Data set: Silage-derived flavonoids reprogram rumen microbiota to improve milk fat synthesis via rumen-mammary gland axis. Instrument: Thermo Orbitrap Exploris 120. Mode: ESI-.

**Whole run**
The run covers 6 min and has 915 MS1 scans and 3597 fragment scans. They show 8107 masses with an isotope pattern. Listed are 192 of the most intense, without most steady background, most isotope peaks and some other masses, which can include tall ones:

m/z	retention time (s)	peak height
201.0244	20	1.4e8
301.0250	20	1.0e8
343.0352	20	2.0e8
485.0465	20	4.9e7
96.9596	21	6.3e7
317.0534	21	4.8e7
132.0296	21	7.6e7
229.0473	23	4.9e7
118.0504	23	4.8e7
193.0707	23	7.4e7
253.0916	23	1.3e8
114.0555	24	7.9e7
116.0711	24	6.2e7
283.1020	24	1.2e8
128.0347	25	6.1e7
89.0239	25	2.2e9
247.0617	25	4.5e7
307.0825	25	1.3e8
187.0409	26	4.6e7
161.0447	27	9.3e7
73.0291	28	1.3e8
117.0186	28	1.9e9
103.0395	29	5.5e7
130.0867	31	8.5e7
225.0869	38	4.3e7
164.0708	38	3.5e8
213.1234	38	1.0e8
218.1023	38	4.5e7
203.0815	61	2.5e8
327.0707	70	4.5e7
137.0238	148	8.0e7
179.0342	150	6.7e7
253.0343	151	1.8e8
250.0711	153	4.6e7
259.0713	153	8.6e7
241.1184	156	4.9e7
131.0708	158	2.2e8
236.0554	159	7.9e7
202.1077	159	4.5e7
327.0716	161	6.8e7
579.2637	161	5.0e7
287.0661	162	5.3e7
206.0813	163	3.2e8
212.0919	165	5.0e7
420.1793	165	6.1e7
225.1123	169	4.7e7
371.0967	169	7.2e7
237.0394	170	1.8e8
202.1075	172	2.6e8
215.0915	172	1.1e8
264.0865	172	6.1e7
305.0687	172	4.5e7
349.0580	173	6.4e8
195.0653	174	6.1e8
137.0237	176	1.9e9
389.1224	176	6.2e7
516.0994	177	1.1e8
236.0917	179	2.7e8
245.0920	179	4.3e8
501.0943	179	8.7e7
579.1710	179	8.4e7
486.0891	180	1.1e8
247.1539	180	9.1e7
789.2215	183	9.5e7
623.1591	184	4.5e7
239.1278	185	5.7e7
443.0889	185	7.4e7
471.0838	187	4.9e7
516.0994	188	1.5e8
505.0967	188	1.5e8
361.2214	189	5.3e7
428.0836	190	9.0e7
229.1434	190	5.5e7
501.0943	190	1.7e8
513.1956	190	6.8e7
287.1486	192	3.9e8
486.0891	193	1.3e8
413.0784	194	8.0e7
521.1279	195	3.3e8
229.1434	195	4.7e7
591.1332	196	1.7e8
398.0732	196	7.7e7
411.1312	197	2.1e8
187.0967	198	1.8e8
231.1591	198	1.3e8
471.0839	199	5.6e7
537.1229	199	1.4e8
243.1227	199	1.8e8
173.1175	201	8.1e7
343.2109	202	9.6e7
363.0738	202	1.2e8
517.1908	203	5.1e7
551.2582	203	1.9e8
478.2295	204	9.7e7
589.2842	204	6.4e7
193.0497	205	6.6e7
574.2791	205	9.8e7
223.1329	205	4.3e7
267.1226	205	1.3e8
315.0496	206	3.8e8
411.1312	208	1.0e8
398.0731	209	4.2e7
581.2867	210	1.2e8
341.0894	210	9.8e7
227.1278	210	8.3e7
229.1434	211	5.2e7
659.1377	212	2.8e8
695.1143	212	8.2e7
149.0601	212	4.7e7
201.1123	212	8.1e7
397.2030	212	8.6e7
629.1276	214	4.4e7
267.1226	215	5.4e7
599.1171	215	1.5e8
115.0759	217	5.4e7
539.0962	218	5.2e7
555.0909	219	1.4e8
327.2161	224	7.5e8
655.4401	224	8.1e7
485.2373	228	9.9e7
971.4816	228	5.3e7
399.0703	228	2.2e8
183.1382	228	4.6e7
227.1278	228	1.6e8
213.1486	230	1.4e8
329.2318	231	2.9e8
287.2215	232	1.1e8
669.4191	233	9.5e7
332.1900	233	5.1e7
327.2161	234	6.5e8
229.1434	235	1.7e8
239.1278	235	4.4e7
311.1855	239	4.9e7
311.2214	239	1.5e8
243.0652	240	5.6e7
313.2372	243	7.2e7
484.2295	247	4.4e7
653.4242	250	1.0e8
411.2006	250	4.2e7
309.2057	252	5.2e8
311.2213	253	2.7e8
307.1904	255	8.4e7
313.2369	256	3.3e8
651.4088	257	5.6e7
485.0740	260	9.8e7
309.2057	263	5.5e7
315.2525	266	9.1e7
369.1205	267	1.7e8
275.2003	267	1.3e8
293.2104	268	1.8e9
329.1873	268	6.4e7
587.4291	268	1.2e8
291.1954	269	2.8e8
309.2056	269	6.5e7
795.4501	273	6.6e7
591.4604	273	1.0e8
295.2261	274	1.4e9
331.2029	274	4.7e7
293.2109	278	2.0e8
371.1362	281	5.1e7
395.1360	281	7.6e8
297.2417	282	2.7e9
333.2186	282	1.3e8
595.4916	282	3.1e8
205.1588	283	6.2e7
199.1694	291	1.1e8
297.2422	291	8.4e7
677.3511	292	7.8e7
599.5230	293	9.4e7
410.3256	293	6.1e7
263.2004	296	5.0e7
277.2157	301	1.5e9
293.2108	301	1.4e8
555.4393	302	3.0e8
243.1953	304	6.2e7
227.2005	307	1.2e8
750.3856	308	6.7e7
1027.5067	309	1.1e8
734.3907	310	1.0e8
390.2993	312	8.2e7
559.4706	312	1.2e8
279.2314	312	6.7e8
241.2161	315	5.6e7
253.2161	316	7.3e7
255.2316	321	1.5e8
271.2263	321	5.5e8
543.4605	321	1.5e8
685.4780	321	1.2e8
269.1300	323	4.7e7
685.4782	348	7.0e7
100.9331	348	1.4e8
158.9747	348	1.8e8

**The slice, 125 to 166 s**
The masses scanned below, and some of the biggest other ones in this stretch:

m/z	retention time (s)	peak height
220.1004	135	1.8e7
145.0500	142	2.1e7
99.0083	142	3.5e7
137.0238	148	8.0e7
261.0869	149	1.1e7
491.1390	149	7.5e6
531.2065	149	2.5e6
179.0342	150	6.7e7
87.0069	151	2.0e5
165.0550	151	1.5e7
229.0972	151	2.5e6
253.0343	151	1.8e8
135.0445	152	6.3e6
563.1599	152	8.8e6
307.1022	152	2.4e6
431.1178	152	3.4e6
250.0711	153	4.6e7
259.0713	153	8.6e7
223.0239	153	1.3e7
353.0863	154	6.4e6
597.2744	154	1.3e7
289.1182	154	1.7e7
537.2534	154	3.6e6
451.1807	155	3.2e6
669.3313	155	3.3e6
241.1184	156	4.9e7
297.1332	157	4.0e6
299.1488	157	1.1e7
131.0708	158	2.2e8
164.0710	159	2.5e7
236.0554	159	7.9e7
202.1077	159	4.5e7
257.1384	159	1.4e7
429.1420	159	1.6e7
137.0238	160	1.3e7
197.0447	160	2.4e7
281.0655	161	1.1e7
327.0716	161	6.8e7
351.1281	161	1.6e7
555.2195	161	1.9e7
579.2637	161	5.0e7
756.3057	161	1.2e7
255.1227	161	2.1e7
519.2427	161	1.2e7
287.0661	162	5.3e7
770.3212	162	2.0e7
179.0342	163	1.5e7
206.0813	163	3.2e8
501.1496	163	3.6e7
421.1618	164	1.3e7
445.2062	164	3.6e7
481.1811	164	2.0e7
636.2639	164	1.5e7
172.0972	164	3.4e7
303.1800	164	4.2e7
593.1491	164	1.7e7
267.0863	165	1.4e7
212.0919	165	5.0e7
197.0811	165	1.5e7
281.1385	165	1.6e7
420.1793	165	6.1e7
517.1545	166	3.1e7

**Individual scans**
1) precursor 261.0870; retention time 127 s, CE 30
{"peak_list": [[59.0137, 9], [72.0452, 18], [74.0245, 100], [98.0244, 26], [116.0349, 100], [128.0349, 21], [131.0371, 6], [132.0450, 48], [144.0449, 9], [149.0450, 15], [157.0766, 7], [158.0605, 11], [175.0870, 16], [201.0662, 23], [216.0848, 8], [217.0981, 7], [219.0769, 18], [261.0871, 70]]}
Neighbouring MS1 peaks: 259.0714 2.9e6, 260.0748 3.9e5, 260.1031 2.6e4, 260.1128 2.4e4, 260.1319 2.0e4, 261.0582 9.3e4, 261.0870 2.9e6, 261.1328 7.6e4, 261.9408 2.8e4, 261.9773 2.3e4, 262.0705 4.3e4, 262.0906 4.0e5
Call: Ion formula C13H13N2O4-; adduct and structure open. (p = 1.00).
Annotated peaks:
- m/z 59.0137 C2H3O2-
- m/z 72.0452 C3H6NO-
- m/z 74.0245 C2H4NO2-
- m/z 98.0244 C4H4NO2-
- m/z 116.0349 C4H6NO3-
- m/z 128.0349 C5H6NO3-
- m/z 132.0450 C8H6NO-
- m/z 144.0449 C9H6NO-
- m/z 157.0766 C10H9N2-
- m/z 158.0605 C10H8NO-
- m/z 175.0870 C10H11N2O-
- m/z 201.0662 C11H9N2O2-
- m/z 217.0981 C12H13N2O2-
- m/z 219.0769 C11H11N2O3-
- m/z 261.0871 C13H13N2O4- (precursor)

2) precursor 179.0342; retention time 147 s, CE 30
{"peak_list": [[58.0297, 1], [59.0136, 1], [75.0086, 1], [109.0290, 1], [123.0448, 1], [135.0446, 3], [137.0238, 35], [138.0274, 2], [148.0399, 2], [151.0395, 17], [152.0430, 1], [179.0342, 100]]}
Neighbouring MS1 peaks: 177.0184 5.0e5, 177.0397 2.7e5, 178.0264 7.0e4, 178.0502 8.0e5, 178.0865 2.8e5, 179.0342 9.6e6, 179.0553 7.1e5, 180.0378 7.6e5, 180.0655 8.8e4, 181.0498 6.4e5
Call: Ion formula C9H7O4-; adduct and structure open. May be an in-source fragment. (p = 1.00).
Annotated peaks:
- m/z 59.0136 C2H3O2-
- m/z 135.0446 C8H7O2-
- m/z 137.0238 C7H5O3-
- m/z 151.0395 C8H7O3-
- m/z 179.0342 C9H7O4- (precursor)

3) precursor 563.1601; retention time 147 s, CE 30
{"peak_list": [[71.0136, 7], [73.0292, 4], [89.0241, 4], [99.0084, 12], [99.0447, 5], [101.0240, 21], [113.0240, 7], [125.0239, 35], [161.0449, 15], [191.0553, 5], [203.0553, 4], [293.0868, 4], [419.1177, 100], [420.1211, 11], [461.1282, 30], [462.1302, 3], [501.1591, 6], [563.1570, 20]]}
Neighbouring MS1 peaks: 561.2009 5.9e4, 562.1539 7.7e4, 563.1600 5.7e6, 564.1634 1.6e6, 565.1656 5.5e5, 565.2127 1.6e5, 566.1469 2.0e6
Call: Ion formula C23H31O16-; adduct and structure open. (p = 0.98).
Annotated peaks:
- m/z 71.0136 C3H3O2-
- m/z 99.0084 C4H3O3-
- m/z 99.0447 C5H7O2-
- m/z 101.0240 C4H5O3-
- m/z 113.0240 C5H5O3-
- m/z 125.0239 C6H5O3-
- m/z 161.0449 C6H9O5-
- m/z 191.0553 C7H11O6-
- m/z 419.1177 C17H23O12-
- m/z 461.1282 C19H25O13-
- m/z 501.1591 C22H29O13-
- m/z 563.1570 C23H31O16- (precursor)

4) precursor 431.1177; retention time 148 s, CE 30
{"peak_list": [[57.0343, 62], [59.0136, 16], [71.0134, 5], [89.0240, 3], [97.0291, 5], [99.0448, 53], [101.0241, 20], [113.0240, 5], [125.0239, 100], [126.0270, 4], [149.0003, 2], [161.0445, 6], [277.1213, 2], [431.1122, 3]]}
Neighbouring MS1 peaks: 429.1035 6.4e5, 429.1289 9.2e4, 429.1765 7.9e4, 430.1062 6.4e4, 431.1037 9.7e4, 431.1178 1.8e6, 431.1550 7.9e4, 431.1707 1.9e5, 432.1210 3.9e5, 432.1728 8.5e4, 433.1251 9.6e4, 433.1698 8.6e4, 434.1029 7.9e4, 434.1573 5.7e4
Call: Neutral formula C18H24O12 ([M-H]-); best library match Licoagroside B, SMILES C1(O)C(COC(=O)CC(C)(O)CC(=O)O)OC(Oc2c(C)occc2=O)C(O)C1O. Isomers are not excluded. Compound class: Lipids and lipid-like molecules / Saccharolipids.
Annotated peaks:
- m/z 57.0343 C3H5O-
- m/z 59.0136 C2H3O2-
- m/z 71.0134 C3H3O2-
- m/z 97.0291 C5H5O2-
- m/z 99.0448 C5H7O2-
- m/z 101.0241 C4H5O3-
- m/z 113.0240 C5H5O3-
- m/z 125.0239 C6H5O3-
- m/z 161.0445 C6H9O5-

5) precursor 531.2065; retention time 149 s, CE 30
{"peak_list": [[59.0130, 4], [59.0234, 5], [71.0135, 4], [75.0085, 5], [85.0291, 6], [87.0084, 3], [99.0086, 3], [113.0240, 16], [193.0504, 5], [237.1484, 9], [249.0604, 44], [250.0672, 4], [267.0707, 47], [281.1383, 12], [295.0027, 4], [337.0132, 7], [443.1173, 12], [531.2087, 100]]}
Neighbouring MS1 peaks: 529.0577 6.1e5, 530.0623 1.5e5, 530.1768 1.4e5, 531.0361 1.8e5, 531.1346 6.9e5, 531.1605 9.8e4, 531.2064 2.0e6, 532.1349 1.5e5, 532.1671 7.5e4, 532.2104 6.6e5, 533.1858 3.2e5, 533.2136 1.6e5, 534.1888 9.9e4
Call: Ion formula C24H35O13-; adduct and structure open. (p = 0.98).
Annotated peaks:
- m/z 59.0130 C2H3O2-
- m/z 71.0135 C3H3O2-
- m/z 75.0085 C2H3O3-
- m/z 85.0291 C4H5O2-
- m/z 87.0084 C3H3O3-
- m/z 99.0086 C4H3O3-
- m/z 113.0240 C5H5O3-
- m/z 193.0504 C10H9O4-
- m/z 237.1484 C14H21O3-
- m/z 249.0604 C9H13O8-
- m/z 267.0707 C9H15O9-
- m/z 281.1383 C15H21O5-
- m/z 443.1173 C19H23O12-
- m/z 531.2087 C24H35O13- (precursor)

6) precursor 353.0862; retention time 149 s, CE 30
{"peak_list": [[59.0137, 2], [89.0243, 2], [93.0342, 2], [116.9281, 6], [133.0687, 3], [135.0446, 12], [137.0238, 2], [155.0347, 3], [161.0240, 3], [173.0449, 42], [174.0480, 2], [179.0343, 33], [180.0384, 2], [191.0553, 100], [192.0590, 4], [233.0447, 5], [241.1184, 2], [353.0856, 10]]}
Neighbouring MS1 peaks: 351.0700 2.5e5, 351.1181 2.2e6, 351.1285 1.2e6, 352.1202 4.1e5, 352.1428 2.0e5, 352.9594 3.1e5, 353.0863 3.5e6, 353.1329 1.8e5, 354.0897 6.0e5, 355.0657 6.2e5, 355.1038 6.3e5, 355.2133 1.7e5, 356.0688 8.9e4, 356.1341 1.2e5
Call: [M-H]-, C16H18O9, c1cc(O)c(O)cc1C=CC(=O)OC1C(O)CC(O)(C(=O)O)CC1O, Cryptochlorogenic acid [level 2]. Belongs to Organic oxygen compounds > Organooxygen compounds.
Annotated peaks:
- m/z 93.0342 C6H5O-
- m/z 135.0446 C8H7O2- (*C=Cc1ccc(O)c(O)c1)
- m/z 137.0238 C7H5O3-
- m/z 155.0347 C7H7O4-
- m/z 173.0449 C7H9O5- (*C1C(O)CC(O)(C(=O)O)CC1O)
- m/z 179.0343 C9H7O4- caffeate
- m/z 191.0553 C7H11O6- quinate
- m/z 353.0856 C16H17O9- (precursor)

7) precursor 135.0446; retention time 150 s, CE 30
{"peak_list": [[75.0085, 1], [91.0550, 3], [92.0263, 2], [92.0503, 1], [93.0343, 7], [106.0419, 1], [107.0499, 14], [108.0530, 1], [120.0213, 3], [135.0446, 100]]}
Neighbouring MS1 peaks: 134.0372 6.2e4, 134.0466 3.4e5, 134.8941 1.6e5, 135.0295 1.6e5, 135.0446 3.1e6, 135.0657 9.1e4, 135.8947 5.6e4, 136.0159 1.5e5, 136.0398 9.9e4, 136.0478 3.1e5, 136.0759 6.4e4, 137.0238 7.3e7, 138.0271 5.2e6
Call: Appears at about the same time as scan 6, which has this ion among its fragments, so it may be a piece formed before the scan. From this scan alone: Ion formula C8H7O2-; adduct and structure open. May be an in-source fragment. (p = 1.00).
Annotated peaks:
- m/z 91.0550 C7H7-
- m/z 92.0263 C6H4O-•
- m/z 93.0343 C6H5O-
- m/z 107.0499 C7H7O-
- m/z 120.0213 C7H4O2-•
- m/z 135.0446 C8H7O2- (precursor)

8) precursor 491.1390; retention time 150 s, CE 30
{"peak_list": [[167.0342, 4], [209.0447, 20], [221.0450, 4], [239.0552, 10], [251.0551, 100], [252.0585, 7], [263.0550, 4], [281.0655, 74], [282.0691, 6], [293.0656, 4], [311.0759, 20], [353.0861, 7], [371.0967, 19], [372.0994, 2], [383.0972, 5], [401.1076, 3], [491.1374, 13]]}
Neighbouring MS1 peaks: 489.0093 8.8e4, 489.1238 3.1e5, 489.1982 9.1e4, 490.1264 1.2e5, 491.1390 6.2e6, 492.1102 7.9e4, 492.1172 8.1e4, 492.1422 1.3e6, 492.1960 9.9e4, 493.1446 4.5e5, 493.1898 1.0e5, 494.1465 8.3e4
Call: Likely formula C20H28O14 ([M-H]-, ion C20H27O14-). (p = 0.99). Class: Organooxygen compounds.
Ranked candidates for C20H28O14 [M-H]-:
- CC(=O)c1c(O)c(C2OC(CO)C(O)C(O)C2O)c(O)c(C2OC(CO)C(O)C(O)C2O)c1O, p=0.49
- not listed, p=0.51
Annotated peaks:
- m/z 167.0342 C8H7O4-
- m/z 209.0447 C10H9O5-
- m/z 239.0552 C11H11O6-
- m/z 251.0551 C12H11O6-
- m/z 281.0655 C13H13O7-
- m/z 311.0759 C14H15O8-
- m/z 353.0861 C16H17O9-
- m/z 371.0967 C16H19O10-
- m/z 383.0972 C17H19O10-
- m/z 491.1374 C20H27O14- (precursor)

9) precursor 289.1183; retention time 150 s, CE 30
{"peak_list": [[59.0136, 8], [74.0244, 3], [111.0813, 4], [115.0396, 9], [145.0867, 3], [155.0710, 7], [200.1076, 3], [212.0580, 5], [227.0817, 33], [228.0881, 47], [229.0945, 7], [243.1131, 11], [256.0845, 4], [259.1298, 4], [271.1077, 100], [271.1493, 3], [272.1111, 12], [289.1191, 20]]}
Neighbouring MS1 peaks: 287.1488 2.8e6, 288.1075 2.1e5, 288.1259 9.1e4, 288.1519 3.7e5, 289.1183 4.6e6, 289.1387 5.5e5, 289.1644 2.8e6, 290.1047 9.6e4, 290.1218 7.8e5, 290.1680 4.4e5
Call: Ion formula C15H17N2O4-; adduct and structure open. (p = 0.95).
Annotated peaks:
- m/z 59.0136 C2H3O2-
- m/z 115.0396 C5H7O3-
- m/z 155.0710 C8H11O3-
- m/z 227.0817 C13H11N2O2-
- m/z 243.1131 C14H15N2O2-
- m/z 271.1077 C15H15N2O3-
- m/z 289.1191 C15H17N2O4- (precursor)

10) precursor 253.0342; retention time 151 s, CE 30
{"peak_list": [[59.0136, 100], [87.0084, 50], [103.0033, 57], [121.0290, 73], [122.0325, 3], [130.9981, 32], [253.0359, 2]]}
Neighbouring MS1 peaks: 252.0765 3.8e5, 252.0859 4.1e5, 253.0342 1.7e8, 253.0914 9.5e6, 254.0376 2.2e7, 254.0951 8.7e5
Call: Ion formula C11H9O7-; adduct and structure open. (p = 1.00). Class: Benzene and substituted derivatives.
Annotated peaks:
- m/z 59.0136 C2H3O2-
- m/z 87.0084 C3H3O3-
- m/z 103.0033 C3H3O4-
- m/z 121.0290 C7H5O2-
- m/z 130.9981 C4H3O5-
- m/z 253.0359 C11H9O7- (precursor)

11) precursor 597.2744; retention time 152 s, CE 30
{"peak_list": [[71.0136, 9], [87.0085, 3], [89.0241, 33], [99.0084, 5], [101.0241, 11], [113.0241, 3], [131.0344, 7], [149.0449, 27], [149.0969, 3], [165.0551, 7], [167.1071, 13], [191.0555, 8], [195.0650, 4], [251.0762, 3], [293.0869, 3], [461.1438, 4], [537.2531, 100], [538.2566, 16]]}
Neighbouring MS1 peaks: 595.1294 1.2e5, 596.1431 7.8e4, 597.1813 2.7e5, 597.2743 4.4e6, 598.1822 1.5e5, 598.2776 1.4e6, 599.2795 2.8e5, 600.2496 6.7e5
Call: Likely formula C24H42O13 ([M+CH3COO]-, ion C26H45O15-). (p = 0.96).
Annotated peaks:
- m/z 71.0136 C3H3O2-
- m/z 89.0241 C3H5O3-
- m/z 99.0084 C4H3O3-
- m/z 101.0241 C4H5O3-
- m/z 131.0344 C5H7O4-
- m/z 149.0449 C5H9O5-
- m/z 165.0551 C9H9O3-
- m/z 167.1071 C10H15O2-
- m/z 191.0555 C7H11O6-
- m/z 195.0650 C10H11O4-
- m/z 537.2531 C24H41O13-

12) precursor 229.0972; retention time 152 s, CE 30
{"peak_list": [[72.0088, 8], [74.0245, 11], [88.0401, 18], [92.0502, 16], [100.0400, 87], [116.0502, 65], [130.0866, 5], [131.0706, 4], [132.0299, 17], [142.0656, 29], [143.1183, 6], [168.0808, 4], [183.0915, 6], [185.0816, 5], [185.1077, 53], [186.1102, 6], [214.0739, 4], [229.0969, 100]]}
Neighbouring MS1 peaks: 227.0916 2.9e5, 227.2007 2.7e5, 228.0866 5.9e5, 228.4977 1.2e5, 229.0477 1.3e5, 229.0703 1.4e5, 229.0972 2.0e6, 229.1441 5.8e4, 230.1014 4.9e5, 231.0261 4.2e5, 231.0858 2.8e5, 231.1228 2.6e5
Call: [M-H]- of C13H14N2O2. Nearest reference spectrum Tetrahydroharman-3-carboxylic acid, CC1NC(C(=O)O)Cc2c1[nH]c1ccccc21; the fit is partial, so an isomer is as likely. (Alkaloids and derivatives > Harmala alkaloids).
Annotated peaks:
- m/z 72.0088 C2H2NO2-
- m/z 74.0245 C2H4NO2-
- m/z 92.0502 C6H6N-
- m/z 100.0400 C4H6NO2-
- m/z 116.0502 C8H6N-
- m/z 142.0656 C10H8N-
- m/z 168.0808 C12H10N-
- m/z 183.0915 C12H11N2-
- m/z 185.1077 C12H13N2-
- m/z 229.0969 C13H13N2O2- (precursor)

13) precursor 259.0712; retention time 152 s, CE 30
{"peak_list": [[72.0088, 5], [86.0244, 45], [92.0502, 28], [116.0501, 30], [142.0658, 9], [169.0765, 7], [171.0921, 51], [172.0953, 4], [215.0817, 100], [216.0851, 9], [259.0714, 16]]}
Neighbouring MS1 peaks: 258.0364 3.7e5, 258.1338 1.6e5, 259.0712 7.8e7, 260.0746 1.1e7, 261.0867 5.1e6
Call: Ion formula C13H11N2O4-; adduct and structure open. (p = 1.00). Class: Harmala alkaloids.
Annotated peaks:
- m/z 72.0088 C2H2NO2-
- m/z 86.0244 C3H4NO2-
- m/z 92.0502 C6H6N-
- m/z 116.0501 C8H6N-
- m/z 142.0658 C10H8N-
- m/z 169.0765 C11H9N2-
- m/z 171.0921 C11H11N2-
- m/z 215.0817 C12H11N2O2-
- m/z 259.0714 C13H11N2O4- (precursor)

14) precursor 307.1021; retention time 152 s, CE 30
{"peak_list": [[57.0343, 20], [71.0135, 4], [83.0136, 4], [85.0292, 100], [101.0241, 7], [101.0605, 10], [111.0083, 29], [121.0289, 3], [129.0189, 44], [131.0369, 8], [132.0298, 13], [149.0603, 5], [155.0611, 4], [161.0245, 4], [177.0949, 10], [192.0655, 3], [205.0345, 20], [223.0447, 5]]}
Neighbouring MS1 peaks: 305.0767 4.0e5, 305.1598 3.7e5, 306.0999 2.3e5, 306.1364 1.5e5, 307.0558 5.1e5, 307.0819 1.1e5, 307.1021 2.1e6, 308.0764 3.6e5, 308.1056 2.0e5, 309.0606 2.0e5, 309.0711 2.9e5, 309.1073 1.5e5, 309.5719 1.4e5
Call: Likely formula C12H20O9 ([M-H]-, ion C12H19O9-). (p = 0.96).
Annotated peaks:
- m/z 57.0343 C3H5O-
- m/z 85.0292 C4H5O2-
- m/z 101.0241 C4H5O3-
- m/z 101.0605 C5H9O2-
- m/z 111.0083 C5H3O3-
- m/z 129.0189 C5H5O4-
- m/z 149.0603 C9H9O2-
- m/z 205.0345 C7H9O7-
- m/z 223.0447 C7H11O8-

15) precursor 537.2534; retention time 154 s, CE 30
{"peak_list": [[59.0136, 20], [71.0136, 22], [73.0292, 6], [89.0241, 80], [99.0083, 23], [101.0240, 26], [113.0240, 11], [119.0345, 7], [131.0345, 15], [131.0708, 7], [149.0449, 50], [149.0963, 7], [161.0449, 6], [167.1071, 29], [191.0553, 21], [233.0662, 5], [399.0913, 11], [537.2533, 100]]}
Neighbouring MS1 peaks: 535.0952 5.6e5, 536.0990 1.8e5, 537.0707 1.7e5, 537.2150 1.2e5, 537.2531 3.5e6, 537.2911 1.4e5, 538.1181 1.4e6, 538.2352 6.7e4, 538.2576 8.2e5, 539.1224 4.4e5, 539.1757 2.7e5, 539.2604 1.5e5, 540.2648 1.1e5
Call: Appears at about the same time as scan 11, and the two masses fit one molecule, C24H42O13, as [M+CH3COO]- there and [M-H]- here. The ion is then C24H41O13-.
Annotated peaks:
- m/z 59.0136 C2H3O2-
- m/z 71.0136 C3H3O2-
- m/z 73.0292 C3H5O2-
- m/z 89.0241 C3H5O3-
- m/z 99.0083 C4H3O3-
- m/z 101.0240 C4H5O3-
- m/z 113.0240 C5H5O3-
- m/z 119.0345 C4H7O4-
- m/z 131.0345 C5H7O4-
- m/z 131.0708 C6H11O3-
- m/z 149.0449 C5H9O5-
- m/z 149.0963 C10H13O-
- m/z 161.0449 C6H9O5-
- m/z 167.1071 C10H15O2-
- m/z 191.0553 C7H11O6-
- m/z 233.0662 C9H13O7-
- m/z 537.2533 C24H41O13- (precursor)

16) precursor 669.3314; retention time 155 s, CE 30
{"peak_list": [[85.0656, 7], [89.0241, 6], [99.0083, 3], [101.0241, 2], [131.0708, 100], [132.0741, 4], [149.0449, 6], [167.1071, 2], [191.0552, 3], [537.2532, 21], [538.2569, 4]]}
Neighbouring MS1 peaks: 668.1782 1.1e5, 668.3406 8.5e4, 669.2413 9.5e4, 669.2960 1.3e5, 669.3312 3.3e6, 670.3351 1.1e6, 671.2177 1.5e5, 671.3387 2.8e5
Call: Ion formula probably C30H53O16-. (p = 0.66). Class: Peptidomimetics.
Annotated peaks:
- m/z 85.0656 C5H9O-
- m/z 89.0241 C3H5O3-
- m/z 131.0708 C6H11O3-
- m/z 149.0449 C5H9O5-
- m/z 537.2532 C24H41O13-

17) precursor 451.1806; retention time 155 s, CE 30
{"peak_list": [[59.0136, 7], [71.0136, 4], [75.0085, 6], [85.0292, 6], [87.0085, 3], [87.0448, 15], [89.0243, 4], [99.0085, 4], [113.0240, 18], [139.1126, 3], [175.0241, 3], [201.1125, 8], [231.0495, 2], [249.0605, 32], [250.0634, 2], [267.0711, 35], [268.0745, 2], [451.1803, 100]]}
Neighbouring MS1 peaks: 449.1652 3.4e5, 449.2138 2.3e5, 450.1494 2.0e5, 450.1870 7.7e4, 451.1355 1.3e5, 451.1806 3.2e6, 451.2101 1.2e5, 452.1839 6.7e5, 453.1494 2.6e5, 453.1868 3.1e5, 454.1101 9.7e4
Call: Ion formula C19H31O12-; adduct and structure open. (p = 1.00).
Annotated peaks:
- m/z 59.0136 C2H3O2-
- m/z 71.0136 C3H3O2-
- m/z 75.0085 C2H3O3-
- m/z 85.0292 C4H5O2-
- m/z 87.0085 C3H3O3-
- m/z 87.0448 C4H7O2-
- m/z 89.0243 C3H5O3-
- m/z 99.0085 C4H3O3-
- m/z 113.0240 C5H5O3-
- m/z 139.1126 C9H15O-
- m/z 175.0241 C6H7O6-
- m/z 201.1125 C10H17O4-
- m/z 231.0495 C9H11O7-
- m/z 249.0605 C9H13O8-
- m/z 267.0711 C9H15O9-
- m/z 451.1803 C19H31O12- (precursor)

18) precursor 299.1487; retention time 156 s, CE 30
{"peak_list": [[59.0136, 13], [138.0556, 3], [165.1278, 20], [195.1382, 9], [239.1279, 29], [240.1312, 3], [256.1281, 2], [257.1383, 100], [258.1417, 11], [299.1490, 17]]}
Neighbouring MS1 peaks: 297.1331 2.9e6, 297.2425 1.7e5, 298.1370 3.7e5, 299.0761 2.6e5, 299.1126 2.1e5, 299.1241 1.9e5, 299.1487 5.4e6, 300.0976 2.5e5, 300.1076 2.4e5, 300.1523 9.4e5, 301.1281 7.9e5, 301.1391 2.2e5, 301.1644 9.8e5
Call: Ion formula C15H23O6-; adduct and structure open. (p = 1.00).
Annotated peaks:
- m/z 59.0136 C2H3O2-
- m/z 165.1278 C11H17O-
- m/z 195.1382 C12H19O2-
- m/z 239.1279 C13H19O4-
- m/z 257.1383 C13H21O5-
- m/z 299.1490 C15H23O6- (precursor)

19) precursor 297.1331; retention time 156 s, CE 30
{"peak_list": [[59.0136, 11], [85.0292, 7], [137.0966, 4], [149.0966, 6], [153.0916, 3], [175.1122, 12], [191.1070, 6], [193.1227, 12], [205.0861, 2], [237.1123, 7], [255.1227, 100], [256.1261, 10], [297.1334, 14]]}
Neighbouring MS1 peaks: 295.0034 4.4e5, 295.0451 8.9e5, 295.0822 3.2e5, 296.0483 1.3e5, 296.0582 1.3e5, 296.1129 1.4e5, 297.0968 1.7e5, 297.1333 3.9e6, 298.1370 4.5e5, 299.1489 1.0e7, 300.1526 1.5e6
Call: Likely formula C15H22O6 ([M-H]-, ion C15H21O6-). (p = 0.98).
Annotated peaks:
- m/z 59.0136 C2H3O2-
- m/z 85.0292 C4H5O2-
- m/z 149.0966 C10H13O-
- m/z 175.1122 C12H15O-
- m/z 191.1070 C12H15O2-
- m/z 193.1227 C12H17O2-
- m/z 237.1123 C13H17O4-
- m/z 255.1227 C13H19O5-
- m/z 297.1334 C15H21O6- (precursor)

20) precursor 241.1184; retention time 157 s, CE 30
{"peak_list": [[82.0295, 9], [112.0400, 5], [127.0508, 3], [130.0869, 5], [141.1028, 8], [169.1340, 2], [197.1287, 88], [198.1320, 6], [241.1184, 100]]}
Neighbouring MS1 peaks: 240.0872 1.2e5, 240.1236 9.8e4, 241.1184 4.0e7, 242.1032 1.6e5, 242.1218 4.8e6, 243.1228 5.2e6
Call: Likely formula C11H18N2O4 ([M-H]-, ion C11H17N2O4-). (p = 1.00). Class: Carboxylic acids and derivatives.
Ranked candidates for C11H18N2O4 [M-H]-:
- Pyroglutamylleucine, CC(C)CC(NC(=O)C1CCC(=O)N1)C(=O)O, p=0.41
- PyroglutamylIsoleucine, CCC(C)C(NC(=O)C1CCC(=O)N1)C(=O)O, p=0.28
- 2-[(5-oxopyrrolidine-2-carbonyl)amino]hexanoic acid, CCCCC(NC(=O)C1CCC(=O)N1)C(=O)O, p=0.05
- not listed, p=0.26
Annotated peaks:
- m/z 82.0295 C4H4NO-
- m/z 112.0400 C5H6NO2-
- m/z 130.0869 C6H12NO2-
- m/z 141.1028 C7H13N2O-
- m/z 197.1287 C10H17N2O2-
- m/z 241.1184 C11H17N2O4- (precursor)

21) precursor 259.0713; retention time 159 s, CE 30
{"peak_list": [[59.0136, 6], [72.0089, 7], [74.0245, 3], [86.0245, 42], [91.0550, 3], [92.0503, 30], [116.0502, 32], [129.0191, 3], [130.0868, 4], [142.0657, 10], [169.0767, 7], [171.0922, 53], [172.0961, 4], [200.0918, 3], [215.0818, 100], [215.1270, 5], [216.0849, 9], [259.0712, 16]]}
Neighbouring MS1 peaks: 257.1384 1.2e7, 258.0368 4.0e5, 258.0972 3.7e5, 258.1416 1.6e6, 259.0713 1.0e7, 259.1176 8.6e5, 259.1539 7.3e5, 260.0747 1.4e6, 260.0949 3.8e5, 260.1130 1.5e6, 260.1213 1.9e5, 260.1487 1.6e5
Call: Tentatively O=C(O)C1Cc2c([nH]c3ccccc23)C(C(=O)O)N1 (C13H12N2O4, [M-H]-). (p = 0.64).
Ranked candidates for C13H12N2O4 [M-H]-:
- O=C(O)C1Cc2c([nH]c3ccccc23)C(C(=O)O)N1, p=0.64
- not listed, p=0.36
Annotated peaks:
- m/z 59.0136 C2H3O2-
- m/z 72.0089 C2H2NO2-
- m/z 86.0245 C3H4NO2-
- m/z 92.0503 C6H6N-
- m/z 116.0502 C8H6N-
- m/z 142.0657 C10H8N-
- m/z 169.0767 C11H9N2-
- m/z 171.0922 C11H11N2-
- m/z 215.0818 C12H11N2O2-
- m/z 259.0712 C13H11N2O4- (precursor)

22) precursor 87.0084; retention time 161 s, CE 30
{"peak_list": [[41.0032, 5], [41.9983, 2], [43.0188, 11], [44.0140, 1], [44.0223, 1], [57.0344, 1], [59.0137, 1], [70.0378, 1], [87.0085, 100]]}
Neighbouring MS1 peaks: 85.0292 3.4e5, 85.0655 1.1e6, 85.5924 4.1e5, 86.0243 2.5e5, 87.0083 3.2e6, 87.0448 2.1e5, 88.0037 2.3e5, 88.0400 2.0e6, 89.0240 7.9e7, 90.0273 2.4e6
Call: Ion formula C3H3O3-; adduct and structure open. (p = 1.00).
Annotated peaks:
- m/z 41.0032 C2HO-
- m/z 43.0188 C2H3O-
- m/z 59.0137 C2H3O2-
- m/z 87.0085 C3H3O3- (precursor)

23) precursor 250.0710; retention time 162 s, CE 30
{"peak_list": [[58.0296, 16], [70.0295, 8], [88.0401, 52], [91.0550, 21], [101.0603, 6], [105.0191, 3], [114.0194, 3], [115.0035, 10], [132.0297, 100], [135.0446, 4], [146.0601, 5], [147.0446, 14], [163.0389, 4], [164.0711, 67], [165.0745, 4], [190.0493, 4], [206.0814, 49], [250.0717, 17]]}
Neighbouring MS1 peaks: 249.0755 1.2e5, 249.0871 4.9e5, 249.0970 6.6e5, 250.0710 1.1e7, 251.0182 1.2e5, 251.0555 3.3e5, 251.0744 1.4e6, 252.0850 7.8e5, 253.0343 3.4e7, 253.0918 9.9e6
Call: Tentatively Phenylacetylaspartic acid, O=C(O)CC(NC(=O)Cc1ccccc1)C(=O)O (C12H13NO5, [M-H]-). (p = 0.52). Class: Carboxylic acids and derivatives.
Ranked candidates for C12H13NO5 [M-H]-:
- Phenylacetylaspartic acid, O=C(O)CC(NC(=O)Cc1ccccc1)C(=O)O, p=0.52
- not listed, p=0.48
Annotated peaks:
- m/z 58.0296 C2H4NO-
- m/z 70.0295 C3H4NO-
- m/z 88.0401 C3H6NO2-
- m/z 91.0550 C7H7-
- m/z 115.0035 C4H3O4-
- m/z 132.0297 C4H6NO4-
- m/z 146.0601 C9H8NO-
- m/z 147.0446 C9H7O2-
- m/z 163.0389 C9H7O3-
- m/z 164.0711 C9H10NO2-
- m/z 206.0814 C11H12NO3-
- m/z 250.0717 C12H12NO5- (precursor)

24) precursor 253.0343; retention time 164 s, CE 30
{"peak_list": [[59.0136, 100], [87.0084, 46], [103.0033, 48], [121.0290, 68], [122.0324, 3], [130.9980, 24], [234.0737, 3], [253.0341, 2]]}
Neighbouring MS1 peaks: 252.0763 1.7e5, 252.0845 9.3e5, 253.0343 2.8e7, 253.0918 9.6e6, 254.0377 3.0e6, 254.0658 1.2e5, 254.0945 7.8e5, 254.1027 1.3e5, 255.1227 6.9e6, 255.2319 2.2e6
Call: Ion formula C11H9O7-; adduct and structure open. (p = 1.00). Class: Benzene and substituted derivatives.
Annotated peaks:
- m/z 59.0136 C2H3O2-
- m/z 87.0084 C3H3O3-
- m/z 103.0033 C3H3O4-
- m/z 121.0290 C7H5O2-
- m/z 130.9980 C4H3O5-
- m/z 253.0341 C11H9O7- (precursor)

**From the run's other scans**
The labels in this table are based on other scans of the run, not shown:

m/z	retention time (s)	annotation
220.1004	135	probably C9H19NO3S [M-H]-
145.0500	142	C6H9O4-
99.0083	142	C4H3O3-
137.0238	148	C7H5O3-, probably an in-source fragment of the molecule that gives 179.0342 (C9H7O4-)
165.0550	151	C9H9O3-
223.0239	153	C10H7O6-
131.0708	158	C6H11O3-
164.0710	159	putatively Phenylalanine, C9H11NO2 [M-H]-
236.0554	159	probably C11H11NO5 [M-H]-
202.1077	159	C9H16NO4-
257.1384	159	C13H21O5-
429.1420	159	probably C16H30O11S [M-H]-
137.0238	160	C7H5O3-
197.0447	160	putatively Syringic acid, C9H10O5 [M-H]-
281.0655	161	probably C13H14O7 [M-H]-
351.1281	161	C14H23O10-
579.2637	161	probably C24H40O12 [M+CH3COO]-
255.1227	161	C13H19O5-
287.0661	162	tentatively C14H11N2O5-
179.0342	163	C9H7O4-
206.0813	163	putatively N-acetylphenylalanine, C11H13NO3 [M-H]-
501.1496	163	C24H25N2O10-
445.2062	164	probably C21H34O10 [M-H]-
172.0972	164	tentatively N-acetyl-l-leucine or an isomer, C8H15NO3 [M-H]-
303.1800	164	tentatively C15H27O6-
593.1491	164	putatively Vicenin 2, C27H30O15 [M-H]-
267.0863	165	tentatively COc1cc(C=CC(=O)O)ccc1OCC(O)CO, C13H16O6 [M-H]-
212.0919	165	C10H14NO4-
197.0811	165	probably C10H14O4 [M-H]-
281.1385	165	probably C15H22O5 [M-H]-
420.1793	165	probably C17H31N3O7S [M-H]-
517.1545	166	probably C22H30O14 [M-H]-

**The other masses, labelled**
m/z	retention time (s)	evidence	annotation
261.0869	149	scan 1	C13H13N2O4-
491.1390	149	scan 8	probably C20H28O14 [M-H]-
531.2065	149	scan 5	C24H35O13-
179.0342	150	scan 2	C9H7O4-
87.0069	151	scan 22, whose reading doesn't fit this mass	unknown
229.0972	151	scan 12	tentatively Tetrahydroharman-3-carboxylic acid or an isomer, C13H14N2O2 [M-H]-
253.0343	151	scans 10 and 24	C11H9O7-
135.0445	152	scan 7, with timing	C8H7O2-, probably an in-source fragment of the molecule that gives 353.0863 (putatively Cryptochlorogenic acid)
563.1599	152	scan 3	C23H31O16-
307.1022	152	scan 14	probably C12H20O9 [M-H]-
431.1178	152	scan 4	putatively Licoagroside B or an isomer, C18H24O12 [M-H]-
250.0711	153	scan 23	tentatively Phenylacetylaspartic acid, C12H13NO5 [M-H]-
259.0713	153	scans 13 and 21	tentatively O=C(O)C1Cc2c([nH]c3ccccc23)C(C(=O)O)N1, C13H12N2O4 [M-H]-
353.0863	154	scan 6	putatively Cryptochlorogenic acid, C16H18O9 [M-H]-
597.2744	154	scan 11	probably C24H42O13 [M+CH3COO]-
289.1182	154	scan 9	C15H17N2O4-
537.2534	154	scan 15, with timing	probably [M-H]- of the molecule that gives 597.2744 (C24H42O13)
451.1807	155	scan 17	C19H31O12-
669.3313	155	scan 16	tentatively C30H53O16-
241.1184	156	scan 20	probably C11H18N2O4 [M-H]-
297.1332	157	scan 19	probably C15H22O6 [M-H]-
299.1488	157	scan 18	C15H23O6-
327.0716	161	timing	probably [M+HCOO]- of the molecule that gives 281.0655 (C13H14O7)
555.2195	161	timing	probably [M+Cl]- of the molecule that gives 579.2637 (C24H40O12)
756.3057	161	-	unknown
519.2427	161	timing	probably [M-H]- of the molecule that gives 579.2637 (C24H40O12)
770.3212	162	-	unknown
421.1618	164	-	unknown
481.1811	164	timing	probably [M+Cl]- of the molecule that gives 445.2062 (C21H34O10)
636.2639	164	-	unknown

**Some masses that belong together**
- At 154 s, 2 masses probably come from one molecule, putatively Cryptochlorogenic acid (C16H18O9): 353.0863 [M-H]- and 135.0445 fragment.
- At 154 s, 2 masses probably come from one molecule, C24H42O13: 597.2744 [M+CH3COO]- and 537.2534 [M-H]-.
- At 161 s, 2 masses probably come from one molecule, C13H14O7: 281.0655 [M-H]- and 327.0716 [M+HCOO]-.
- At 161 s, 3 masses probably come from one molecule, C24H40O12: 579.2637 [M+CH3COO]-, 519.2427 [M-H]- and 555.2195 [M+Cl]-.
- At 164 s, 2 masses probably come from one molecule, C21H34O10: 445.2062 [M-H]- and 481.1811 [M+Cl]-.